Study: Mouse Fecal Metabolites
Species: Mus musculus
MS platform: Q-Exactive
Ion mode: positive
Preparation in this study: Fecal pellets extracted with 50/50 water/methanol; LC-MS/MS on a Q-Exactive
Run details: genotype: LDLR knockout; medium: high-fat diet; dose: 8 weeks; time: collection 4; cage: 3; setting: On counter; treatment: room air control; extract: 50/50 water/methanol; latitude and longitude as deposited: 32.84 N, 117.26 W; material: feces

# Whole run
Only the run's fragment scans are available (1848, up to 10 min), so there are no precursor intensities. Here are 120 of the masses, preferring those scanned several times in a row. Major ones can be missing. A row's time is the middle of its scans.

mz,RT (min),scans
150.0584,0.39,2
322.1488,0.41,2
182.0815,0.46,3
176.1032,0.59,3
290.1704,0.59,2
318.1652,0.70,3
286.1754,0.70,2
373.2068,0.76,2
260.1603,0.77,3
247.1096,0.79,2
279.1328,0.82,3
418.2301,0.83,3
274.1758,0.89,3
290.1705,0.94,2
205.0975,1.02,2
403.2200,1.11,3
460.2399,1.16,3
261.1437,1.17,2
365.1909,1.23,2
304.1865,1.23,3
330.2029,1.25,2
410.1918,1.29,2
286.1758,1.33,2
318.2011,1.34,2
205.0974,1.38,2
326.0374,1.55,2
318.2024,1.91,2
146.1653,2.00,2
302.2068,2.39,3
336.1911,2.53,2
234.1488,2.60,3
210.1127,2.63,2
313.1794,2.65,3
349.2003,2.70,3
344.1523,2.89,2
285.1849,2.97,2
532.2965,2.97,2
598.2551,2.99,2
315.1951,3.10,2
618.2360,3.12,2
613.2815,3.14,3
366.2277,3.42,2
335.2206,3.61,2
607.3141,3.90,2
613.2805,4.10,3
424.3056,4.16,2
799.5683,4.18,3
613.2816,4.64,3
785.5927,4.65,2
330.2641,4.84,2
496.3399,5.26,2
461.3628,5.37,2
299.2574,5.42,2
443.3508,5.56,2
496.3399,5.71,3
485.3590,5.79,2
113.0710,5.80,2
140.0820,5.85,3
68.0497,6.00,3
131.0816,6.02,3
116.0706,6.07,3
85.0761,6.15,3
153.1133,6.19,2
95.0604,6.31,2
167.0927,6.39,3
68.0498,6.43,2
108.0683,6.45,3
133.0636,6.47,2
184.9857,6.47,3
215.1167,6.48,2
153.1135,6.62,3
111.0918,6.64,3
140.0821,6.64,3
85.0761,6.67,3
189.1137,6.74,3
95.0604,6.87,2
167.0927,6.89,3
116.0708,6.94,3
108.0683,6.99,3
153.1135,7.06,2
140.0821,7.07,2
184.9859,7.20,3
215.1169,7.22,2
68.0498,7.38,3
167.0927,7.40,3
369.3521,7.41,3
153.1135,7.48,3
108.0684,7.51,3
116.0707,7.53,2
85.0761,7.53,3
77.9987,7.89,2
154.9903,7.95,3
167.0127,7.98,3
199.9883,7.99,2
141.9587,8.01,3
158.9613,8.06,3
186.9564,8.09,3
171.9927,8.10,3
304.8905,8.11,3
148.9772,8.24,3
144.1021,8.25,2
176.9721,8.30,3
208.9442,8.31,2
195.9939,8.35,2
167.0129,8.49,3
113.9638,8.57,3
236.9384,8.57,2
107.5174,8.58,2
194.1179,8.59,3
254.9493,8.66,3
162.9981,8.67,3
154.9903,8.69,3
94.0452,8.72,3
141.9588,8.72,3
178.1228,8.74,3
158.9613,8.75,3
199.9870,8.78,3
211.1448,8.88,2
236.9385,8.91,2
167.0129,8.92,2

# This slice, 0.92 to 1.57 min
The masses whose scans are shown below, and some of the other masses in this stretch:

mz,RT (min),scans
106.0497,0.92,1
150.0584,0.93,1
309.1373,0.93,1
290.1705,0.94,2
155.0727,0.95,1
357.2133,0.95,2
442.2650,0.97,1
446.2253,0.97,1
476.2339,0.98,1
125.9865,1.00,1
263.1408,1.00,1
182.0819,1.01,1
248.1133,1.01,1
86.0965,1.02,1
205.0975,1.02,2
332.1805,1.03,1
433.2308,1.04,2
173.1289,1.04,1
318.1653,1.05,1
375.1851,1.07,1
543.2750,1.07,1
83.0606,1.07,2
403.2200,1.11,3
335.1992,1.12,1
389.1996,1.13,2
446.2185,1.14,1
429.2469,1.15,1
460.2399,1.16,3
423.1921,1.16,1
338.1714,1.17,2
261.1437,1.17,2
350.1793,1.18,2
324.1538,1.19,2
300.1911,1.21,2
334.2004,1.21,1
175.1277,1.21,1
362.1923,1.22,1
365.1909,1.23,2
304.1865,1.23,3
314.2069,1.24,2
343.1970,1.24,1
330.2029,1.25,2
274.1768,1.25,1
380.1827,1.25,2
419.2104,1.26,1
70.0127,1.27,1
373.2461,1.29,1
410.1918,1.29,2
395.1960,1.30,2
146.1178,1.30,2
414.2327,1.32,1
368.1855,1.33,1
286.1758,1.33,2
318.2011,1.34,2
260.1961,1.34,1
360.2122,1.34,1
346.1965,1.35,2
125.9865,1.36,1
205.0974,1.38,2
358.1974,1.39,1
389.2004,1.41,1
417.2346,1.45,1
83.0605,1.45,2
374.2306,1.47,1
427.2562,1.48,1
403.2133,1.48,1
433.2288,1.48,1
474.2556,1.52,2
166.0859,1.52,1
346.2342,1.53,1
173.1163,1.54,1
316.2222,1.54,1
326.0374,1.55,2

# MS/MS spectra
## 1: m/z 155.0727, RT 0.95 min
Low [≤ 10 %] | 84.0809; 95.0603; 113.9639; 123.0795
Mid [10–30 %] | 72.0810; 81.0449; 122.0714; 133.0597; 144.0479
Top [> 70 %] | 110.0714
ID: Not annotated.

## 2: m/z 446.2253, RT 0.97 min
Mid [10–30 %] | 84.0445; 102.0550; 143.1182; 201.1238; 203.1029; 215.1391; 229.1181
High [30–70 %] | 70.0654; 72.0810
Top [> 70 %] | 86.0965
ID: Likely formula C18H31N5O8 ([M+H]+, ion C18H32N5O8+). This scan alone may not settle the call. Confidence 0.80.

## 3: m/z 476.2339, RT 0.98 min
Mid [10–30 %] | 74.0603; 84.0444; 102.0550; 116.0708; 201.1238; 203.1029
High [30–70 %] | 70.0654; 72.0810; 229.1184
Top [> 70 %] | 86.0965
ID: Assigned ions: 86.0965 C5H12N+, 72.0810 C4H10N+. Tentative composition C19H34N5O9+. Confidence 0.53.

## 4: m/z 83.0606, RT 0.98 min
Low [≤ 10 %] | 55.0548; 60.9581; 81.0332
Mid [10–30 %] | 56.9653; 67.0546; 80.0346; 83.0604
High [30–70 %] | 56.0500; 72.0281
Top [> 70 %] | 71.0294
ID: Tentative composition C4H7N2+. This spectrum alone may not be enough to confirm it. Much of the strong signal is not assigned to this ion.

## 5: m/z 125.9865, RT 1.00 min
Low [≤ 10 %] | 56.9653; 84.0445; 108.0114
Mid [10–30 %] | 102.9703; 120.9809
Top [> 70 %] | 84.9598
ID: Likely calcium adduct ion: CaC3H4NO2+. Confidence 0.65.

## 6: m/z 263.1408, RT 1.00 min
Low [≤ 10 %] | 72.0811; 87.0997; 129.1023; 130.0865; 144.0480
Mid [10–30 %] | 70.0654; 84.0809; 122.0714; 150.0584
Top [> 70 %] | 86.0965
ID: [M+H]+ of C11H22N2O3S; probably Leu-met, CSCCC(NC(=O)C(N)CC(C)C)C(=O)O or a near isomer. Confidence 0.75. Likely class: Carboxylic acids and derivatives.
Possible structures for C11H22N2O3S [M+H]+ (probability):
41% Leu-met, CSCCC(NC(=O)C(N)CC(C)C)C(=O)O
8% H-Ile-Met-OH, CCC(C)C(N)C(=O)NC(CCSC)C(=O)O
51% something else

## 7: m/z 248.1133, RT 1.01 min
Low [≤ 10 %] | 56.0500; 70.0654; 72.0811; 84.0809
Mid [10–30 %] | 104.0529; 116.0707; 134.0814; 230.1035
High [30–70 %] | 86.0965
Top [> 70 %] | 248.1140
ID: Likely formula C11H13N5O2 ([M+H]+, ion C11H14N5O2+). Confidence 0.74.

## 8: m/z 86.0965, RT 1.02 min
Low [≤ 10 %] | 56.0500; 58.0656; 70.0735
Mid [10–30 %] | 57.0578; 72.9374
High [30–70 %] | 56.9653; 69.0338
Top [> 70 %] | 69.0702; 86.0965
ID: Peaks explained: 69.0702 C5H9+, 58.0656 C3H8N+, 56.0500 C3H6N+. Tentative composition C5H12N+. Possibly formed in the source. Confidence 0.87.

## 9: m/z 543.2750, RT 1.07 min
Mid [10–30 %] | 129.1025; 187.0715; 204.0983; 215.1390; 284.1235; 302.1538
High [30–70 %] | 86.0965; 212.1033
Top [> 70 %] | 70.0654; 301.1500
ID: Likely formula C23H38N6O9 ([M+H]+, ion C23H39N6O9+). Confidence 0.90.

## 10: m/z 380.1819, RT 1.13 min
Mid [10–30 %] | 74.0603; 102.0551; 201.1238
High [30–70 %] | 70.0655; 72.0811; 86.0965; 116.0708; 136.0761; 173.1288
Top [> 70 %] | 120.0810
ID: [M+H]+ of C18H25N3O6; a weak lead is Val-Phe-Asp, CC(C)C(N)C(=O)NC(Cc1ccccc1)C(=O)NC(CC(=O)O)C(=O)O or something close to it. Confidence 0.67. Likely class: Polypeptides.

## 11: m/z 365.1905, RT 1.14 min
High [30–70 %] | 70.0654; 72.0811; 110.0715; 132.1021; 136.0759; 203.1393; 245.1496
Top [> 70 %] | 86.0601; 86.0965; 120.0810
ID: Likely formula C15H28N2O8 ([M+H]+, ion C15H29N2O8+). Confidence 0.89. Likely class: Carboxylic acids and derivatives. This scan alone may not settle the call.

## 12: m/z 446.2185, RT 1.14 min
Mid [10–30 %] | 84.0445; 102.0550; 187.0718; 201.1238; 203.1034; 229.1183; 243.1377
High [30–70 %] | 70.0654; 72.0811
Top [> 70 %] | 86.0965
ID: Neutral losses: C8H13NO5 to 243.1377. Low-mass fragments fit 102.0550 C4H8NO2+, 86.0965 C5H12N+, 84.0445 C4H6NO+, 72.0811 C4H10N+, 70.0654 C4H8N+. Often a marker: 86.0965 (leucine or isoleucine immonium), 84.0445 (glutamate or glutamine fragment), 70.0654 (proline immonium); isomers are possible.

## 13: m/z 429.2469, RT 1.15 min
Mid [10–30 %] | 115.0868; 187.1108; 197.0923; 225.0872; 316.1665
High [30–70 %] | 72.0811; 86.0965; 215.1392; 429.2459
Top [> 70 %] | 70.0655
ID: Tentative composition C18H33N6O6+. This scan alone may not settle the call. Confidence 0.67.

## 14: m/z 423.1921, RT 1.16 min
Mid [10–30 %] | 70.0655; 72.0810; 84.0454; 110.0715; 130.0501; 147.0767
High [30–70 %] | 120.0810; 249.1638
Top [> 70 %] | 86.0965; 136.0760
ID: Tentative formulas, best first: C24H27N2O5+, score 0.14. Low-mass fragments fit 120.0810 C8H10N+, 86.0965 C5H12N+, 84.0454 C4H6NO+, 72.0810 C4H10N+, 70.0655 C4H8N+. Often a marker: 120.0810 (phenylalanine immonium), 86.0965 (leucine or isoleucine immonium), 84.0454 (glutamate or glutamine fragment); isomers are possible.

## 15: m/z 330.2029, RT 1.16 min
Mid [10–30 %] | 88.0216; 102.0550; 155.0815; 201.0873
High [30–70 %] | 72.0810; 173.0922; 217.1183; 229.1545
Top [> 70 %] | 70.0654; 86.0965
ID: Likely formula C15H27N3O5 ([M+H]+, ion C15H28N3O5+). Confidence 0.85.

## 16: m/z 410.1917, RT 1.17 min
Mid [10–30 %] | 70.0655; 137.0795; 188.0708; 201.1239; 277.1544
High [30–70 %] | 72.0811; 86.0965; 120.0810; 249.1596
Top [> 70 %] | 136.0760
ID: Fragment formulas: 249.1596 C14H21N2O2+, 136.0760 C8H10NO+, 86.0965 C5H12N+. Likely formula C19H27N3O7 ([M+H]+, ion C19H28N3O7+). Confidence 0.96. Likely class: Polypeptides.
Possible structures for C19H27N3O7 [M+H]+ (probability):
25% Leu-Tyr-Asp, CC(C)CC(N)C(=O)NC(Cc1ccc(O)cc1)C(=O)NC(CC(=O)O)C(=O)O
6% Ile-Tyr-Asp, CCC(C)C(N)C(=O)NC(Cc1ccc(O)cc1)C(=O)NC(CC(=O)O)C(=O)O
69% something else

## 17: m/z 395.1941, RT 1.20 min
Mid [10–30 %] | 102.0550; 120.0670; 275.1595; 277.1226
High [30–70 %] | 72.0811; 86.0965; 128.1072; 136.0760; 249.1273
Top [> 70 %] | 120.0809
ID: Low-mass fragments fit 120.0809 C8H10N+, 102.0550 C4H8NO2+, 86.0965 C5H12N+, 72.0811 C4H10N+. Often a marker: 120.0809 (phenylalanine immonium), 86.0965 (leucine or isoleucine immonium); isomers are possible.

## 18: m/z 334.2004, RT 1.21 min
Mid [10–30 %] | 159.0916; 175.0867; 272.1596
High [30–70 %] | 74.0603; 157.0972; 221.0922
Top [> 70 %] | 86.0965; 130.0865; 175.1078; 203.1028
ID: Low-mass fragments fit 86.0965 C5H12N+, 74.0603 C3H8NO+. Often a marker: 86.0965 (leucine or isoleucine immonium); isomers are possible.

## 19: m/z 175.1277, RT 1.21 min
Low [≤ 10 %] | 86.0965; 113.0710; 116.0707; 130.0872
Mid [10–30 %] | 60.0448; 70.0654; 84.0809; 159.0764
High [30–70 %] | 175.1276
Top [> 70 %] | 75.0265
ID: Tentative composition C8H19N2S+. Confidence 0.72.

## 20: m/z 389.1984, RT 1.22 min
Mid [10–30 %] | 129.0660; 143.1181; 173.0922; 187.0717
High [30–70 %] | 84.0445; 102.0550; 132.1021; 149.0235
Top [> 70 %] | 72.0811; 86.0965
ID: Low-mass fragments fit 102.0550 C4H8NO2+, 86.0965 C5H12N+, 84.0445 C4H6NO+, 72.0811 C4H10N+. Often a marker: 86.0965 (leucine or isoleucine immonium), 84.0445 (glutamate or glutamine fragment); isomers are possible.

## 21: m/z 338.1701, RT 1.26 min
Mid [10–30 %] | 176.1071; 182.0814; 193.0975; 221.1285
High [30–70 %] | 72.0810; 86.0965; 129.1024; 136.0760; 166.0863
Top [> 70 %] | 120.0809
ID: Assigned ions: 120.0809 C8H10N+, 72.0810 C4H10N+. [M+H]+ of C16H23N3O5; a weak lead is Val-Gly-Tyr, CC(C)C(N)C(=O)NCC(=O)NC(Cc1ccc(O)cc1)C(=O)O or something close to it. Confidence 0.52.
Possible structures for C16H23N3O5 [M+H]+ (probability):
34% Val-Gly-Tyr, CC(C)C(N)C(=O)NCC(=O)NC(Cc1ccc(O)cc1)C(=O)O
8% Gly-Val-Tyr, CC(C)C(NC(=O)CN)C(=O)NC(Cc1ccc(O)cc1)C(=O)O
58% something else

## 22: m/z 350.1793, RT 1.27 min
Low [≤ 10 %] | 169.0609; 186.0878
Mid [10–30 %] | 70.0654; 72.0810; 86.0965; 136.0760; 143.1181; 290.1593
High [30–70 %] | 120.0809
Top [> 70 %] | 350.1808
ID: Tentative composition C15H28NO8+. This scan alone may not settle the call. Confidence 0.80.

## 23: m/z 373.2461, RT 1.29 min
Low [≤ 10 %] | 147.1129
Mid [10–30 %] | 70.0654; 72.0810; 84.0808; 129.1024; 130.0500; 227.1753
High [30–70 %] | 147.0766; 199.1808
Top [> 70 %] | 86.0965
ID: Fragments: 199.1808 C11H23N2O+, 147.0766 C5H11N2O3+, 86.0965 C5H12N+, 72.0810 C4H10N+. [M+H]+ of C17H32N4O5; a weak lead is Ile-Ile-Gln, CCC(C)C(N)C(=O)NC(C(=O)NC(CCC(N)=O)C(=O)O)C(C)CC or something close to it. Confidence 0.52. Likely class: Polypeptides.
Possible structures for C17H32N4O5 [M+H]+ (probability):
12% Ile-Ile-Gln, CCC(C)C(N)C(=O)NC(C(=O)NC(CCC(N)=O)C(=O)O)C(C)CC
4% Ile-Leu-Gln, CCC(C)C(N)C(=O)NC(CC(C)C)C(=O)NC(CCC(N)=O)C(=O)O
3% Leu-Leu-Gln, CC(C)CC(N)C(=O)NC(CC(C)C)C(=O)NC(CCC(N)=O)C(=O)O
81% something else

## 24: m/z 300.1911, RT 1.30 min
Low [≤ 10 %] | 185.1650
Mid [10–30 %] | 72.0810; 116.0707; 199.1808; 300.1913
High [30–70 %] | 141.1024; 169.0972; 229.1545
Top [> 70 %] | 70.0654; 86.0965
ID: [M+H]+ of C14H25N3O4; a weak lead is Ala-Pro-Ile, CCC(C)C(NC(=O)C1CCCN1C(=O)C(C)N)C(=O)O or something close to it. Confidence 0.51. Likely class: Carboxylic acids and derivatives.
Possible structures for C14H25N3O4 [M+H]+ (probability):
11% Ala-Pro-Ile, CCC(C)C(NC(=O)C1CCCN1C(=O)C(C)N)C(=O)O
5% Ala-Pro-Leu, CC(C)CC(NC(=O)C1CCCN1C(=O)C(C)N)C(=O)O
84% something else

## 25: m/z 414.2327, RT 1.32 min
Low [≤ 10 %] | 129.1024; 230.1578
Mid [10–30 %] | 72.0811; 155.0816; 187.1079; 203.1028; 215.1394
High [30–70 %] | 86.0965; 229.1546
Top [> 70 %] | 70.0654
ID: Tentative composition C18H32N5O6+. This scan alone may not settle the call. Confidence 0.68.

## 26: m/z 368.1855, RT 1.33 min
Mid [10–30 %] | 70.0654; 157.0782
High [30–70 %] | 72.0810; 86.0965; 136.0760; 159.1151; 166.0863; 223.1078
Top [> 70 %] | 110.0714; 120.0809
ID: Low-mass fragments fit 120.0809 C8H10N+, 86.0965 C5H12N+, 72.0810 C4H10N+, 70.0654 C4H8N+. Often a marker: 120.0809 (phenylalanine immonium), 86.0965 (leucine or isoleucine immonium), 70.0654 (proline immonium); isomers are possible.

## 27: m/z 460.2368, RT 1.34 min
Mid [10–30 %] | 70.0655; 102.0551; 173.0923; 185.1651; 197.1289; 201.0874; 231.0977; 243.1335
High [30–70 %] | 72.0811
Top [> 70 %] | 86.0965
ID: Likely formula C19H33N5O8 ([M+H]+, ion C19H34N5O8+). Confidence 0.86.

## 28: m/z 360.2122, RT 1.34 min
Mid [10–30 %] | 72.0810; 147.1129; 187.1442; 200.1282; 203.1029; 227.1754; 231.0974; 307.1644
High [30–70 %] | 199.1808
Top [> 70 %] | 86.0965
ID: [M+H]+ of C16H29N3O6; a weak lead is Leu-Asp-Ile, CCC(C)C(NC(=O)C(CC(=O)O)NC(=O)C(N)CC(C)C)C(=O)O or something close to it. Confidence 0.51.

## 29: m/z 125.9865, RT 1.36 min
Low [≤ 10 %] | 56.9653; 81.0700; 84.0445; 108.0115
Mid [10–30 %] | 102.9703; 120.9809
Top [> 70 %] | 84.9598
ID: Likely calcium adduct ion: CaC3H4NO2+. Confidence 0.65.

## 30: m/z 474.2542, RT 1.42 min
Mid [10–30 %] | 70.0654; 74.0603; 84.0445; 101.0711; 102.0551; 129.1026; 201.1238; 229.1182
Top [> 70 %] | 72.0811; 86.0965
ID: Likely formula C20H35N5O8 ([M+H]+, ion C20H36N5O8+). This scan alone may not settle the call. Confidence 0.90.

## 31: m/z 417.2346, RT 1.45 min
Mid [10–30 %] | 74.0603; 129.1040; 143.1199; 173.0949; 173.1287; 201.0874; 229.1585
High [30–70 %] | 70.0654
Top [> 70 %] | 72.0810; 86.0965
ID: Likely formula C18H32N4O7 ([M+H]+, ion C18H33N4O7+). This scan alone may not settle the call. Confidence 0.88.

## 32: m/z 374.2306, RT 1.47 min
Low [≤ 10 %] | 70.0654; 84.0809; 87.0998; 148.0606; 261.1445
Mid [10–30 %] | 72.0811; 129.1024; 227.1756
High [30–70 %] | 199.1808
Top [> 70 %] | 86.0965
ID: [M+H]+ of C17H31N3O6; a weak lead is Ile-Ile-Glu, CCC(C)C(N)C(=O)NC(C(=O)NC(CCC(=O)O)C(=O)O)C(C)CC or something close to it. Confidence 0.51.
Possible structures for C17H31N3O6 [M+H]+ (probability):
16% Ile-Ile-Glu, CCC(C)C(N)C(=O)NC(C(=O)NC(CCC(=O)O)C(=O)O)C(C)CC
10% Leu-Leu-Glu, CC(C)CC(N)C(=O)NC(CC(C)C)C(=O)NC(CCC(=O)O)C(=O)O
7% Ile-Leu-Glu, CCC(C)C(N)C(=O)NC(CC(C)C)C(=O)NC(CCC(=O)O)C(=O)O
5% Leu-Ile-Glu, CCC(C)C(NC(=O)C(N)CC(C)C)C(=O)NC(CCC(=O)O)C(=O)O
62% something else

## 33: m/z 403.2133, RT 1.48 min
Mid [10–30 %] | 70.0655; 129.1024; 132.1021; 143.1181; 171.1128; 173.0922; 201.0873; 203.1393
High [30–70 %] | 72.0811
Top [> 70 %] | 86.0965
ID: Low-mass fragments fit 86.0965 C5H12N+, 72.0811 C4H10N+, 70.0655 C4H8N+. Often a marker: 86.0965 (leucine or isoleucine immonium), 70.0655 (proline immonium); isomers are possible.

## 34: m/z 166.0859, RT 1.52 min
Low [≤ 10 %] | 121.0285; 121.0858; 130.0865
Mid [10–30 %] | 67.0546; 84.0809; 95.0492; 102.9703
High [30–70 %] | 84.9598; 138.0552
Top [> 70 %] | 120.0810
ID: Fragment formulas: 138.0552 C7H8NO2+, 120.0810 C8H10N+, 84.0809 C5H10N+, 67.0546 C5H7+. Tentatively Phenylalanine, NC(Cc1ccccc1)C(=O)O (C9H11NO2, [M+H]+). Confidence 0.70.
Possible structures for C9H11NO2 [M+H]+ (probability):
70% Phenylalanine, NC(Cc1ccccc1)C(=O)O
4% 2-amino-2-cyclohepta-2,4,6-trien-1-ylacetic acid, NC(C(=O)O)C1C=CC=CC=C1
26% something else

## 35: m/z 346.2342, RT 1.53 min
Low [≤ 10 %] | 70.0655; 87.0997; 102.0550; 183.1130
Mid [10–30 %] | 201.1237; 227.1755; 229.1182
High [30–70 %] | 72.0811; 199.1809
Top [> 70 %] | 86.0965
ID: [M+H]+ of C16H31N3O5; a weak lead is Leu-Thr-Ile, CCC(C)C(NC(=O)C(NC(=O)C(N)CC(C)C)C(C)O)C(=O)O or something close to it. Confidence 0.51. Likely class: Polypeptides.

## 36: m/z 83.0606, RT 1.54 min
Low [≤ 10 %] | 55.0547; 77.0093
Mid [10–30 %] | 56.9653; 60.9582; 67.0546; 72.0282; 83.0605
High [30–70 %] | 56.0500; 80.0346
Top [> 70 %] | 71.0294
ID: Tentative composition C4H7N2+. This spectrum alone may not be enough to confirm it. Much of the strong signal is not assigned to this ion.

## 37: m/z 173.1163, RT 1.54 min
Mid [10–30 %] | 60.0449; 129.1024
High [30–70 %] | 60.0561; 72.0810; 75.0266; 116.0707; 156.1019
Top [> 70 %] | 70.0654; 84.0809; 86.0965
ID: Low-mass fragments fit 116.0707 C5H10NO2+.

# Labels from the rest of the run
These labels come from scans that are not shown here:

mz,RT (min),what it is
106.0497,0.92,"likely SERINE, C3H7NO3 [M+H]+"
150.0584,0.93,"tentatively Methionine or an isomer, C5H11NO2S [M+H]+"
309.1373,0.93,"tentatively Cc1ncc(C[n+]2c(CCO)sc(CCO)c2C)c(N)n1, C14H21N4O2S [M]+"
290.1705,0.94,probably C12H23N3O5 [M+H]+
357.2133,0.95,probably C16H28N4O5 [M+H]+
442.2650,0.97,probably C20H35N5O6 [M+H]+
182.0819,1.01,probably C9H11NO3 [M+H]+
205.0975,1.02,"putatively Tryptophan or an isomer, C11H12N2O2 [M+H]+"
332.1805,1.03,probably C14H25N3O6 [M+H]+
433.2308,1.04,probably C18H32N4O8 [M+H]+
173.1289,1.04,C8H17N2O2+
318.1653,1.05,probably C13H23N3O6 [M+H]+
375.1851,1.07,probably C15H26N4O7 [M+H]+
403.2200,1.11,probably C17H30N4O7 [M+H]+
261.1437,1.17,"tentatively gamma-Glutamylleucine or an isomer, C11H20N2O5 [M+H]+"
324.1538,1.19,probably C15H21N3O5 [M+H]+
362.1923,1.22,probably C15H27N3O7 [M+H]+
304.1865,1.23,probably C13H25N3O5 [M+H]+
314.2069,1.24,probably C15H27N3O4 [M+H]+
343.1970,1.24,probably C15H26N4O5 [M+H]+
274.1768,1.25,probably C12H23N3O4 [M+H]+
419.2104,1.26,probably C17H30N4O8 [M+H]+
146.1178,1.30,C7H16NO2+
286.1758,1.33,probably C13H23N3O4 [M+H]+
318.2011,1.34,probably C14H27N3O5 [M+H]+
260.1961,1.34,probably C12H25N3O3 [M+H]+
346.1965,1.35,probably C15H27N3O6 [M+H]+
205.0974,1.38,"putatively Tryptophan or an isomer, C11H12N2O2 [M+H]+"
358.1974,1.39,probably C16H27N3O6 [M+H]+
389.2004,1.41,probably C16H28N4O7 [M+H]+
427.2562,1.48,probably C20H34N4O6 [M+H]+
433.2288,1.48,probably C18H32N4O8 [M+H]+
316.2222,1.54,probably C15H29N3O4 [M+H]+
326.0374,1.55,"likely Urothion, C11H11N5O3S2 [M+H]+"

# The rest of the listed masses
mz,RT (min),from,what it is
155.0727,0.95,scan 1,unlabelled
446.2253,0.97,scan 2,probably C18H31N5O8 [M+H]+
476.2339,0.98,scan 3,tentatively C19H34N5O9+
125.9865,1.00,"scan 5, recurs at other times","probably a calcium adduct ion (perhaps background, or a peak's tail)"
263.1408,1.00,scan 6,"likely Leu-met or an isomer, C11H22N2O3S [M+H]+"
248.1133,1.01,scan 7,probably C11H13N5O2 [M+H]+
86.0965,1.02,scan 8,tentatively C5H12N+
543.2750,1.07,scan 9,probably C23H38N6O9 [M+H]+
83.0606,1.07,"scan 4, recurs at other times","tentatively C4H7N2+ (the spectrum may be mixed) (perhaps background, or a peak's tail)"
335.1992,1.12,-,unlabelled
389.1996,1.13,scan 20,unlabelled
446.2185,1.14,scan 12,unlabelled
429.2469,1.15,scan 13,tentatively C18H33N6O6+
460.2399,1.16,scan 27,probably C19H33N5O8 [M+H]+
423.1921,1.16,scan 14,unlabelled
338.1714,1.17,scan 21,"tentatively Val-Gly-Tyr or an isomer, C16H23N3O5 [M+H]+"
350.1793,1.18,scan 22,tentatively C15H28NO8+
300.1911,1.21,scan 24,"tentatively Ala-Pro-Ile or an isomer, C14H25N3O4 [M+H]+"
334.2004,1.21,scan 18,unlabelled
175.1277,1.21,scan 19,tentatively C8H19N2S+
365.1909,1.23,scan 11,probably C15H28N2O8 [M+H]+
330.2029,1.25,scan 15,probably C15H27N3O5 [M+H]+
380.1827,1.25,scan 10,"tentatively Val-Phe-Asp or an isomer, C18H25N3O6 [M+H]+"
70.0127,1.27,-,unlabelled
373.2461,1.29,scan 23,"tentatively Ile-Ile-Gln or an isomer, C17H32N4O5 [M+H]+"
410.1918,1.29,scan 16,probably C19H27N3O7 [M+H]+
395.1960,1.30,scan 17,unlabelled
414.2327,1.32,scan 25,tentatively C18H32N5O6+
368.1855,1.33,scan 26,unlabelled
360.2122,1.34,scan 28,"tentatively Leu-Asp-Ile or an isomer, C16H29N3O6 [M+H]+"
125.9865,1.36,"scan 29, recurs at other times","probably a calcium adduct ion (perhaps background, or a peak's tail)"
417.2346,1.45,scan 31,probably C18H32N4O7 [M+H]+
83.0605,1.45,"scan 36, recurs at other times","tentatively C4H7N2+ (the spectrum may be mixed) (perhaps background, or a peak's tail)"
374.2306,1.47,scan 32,"tentatively Ile-Ile-Glu or an isomer, C17H31N3O6 [M+H]+"
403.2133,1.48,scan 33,unlabelled
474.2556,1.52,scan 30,probably C20H35N5O8 [M+H]+
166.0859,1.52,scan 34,"tentatively Phenylalanine, C9H11NO2 [M+H]+"
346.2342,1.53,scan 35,"tentatively Leu-Thr-Ile or an isomer, C16H31N3O5 [M+H]+"
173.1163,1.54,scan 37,unlabelled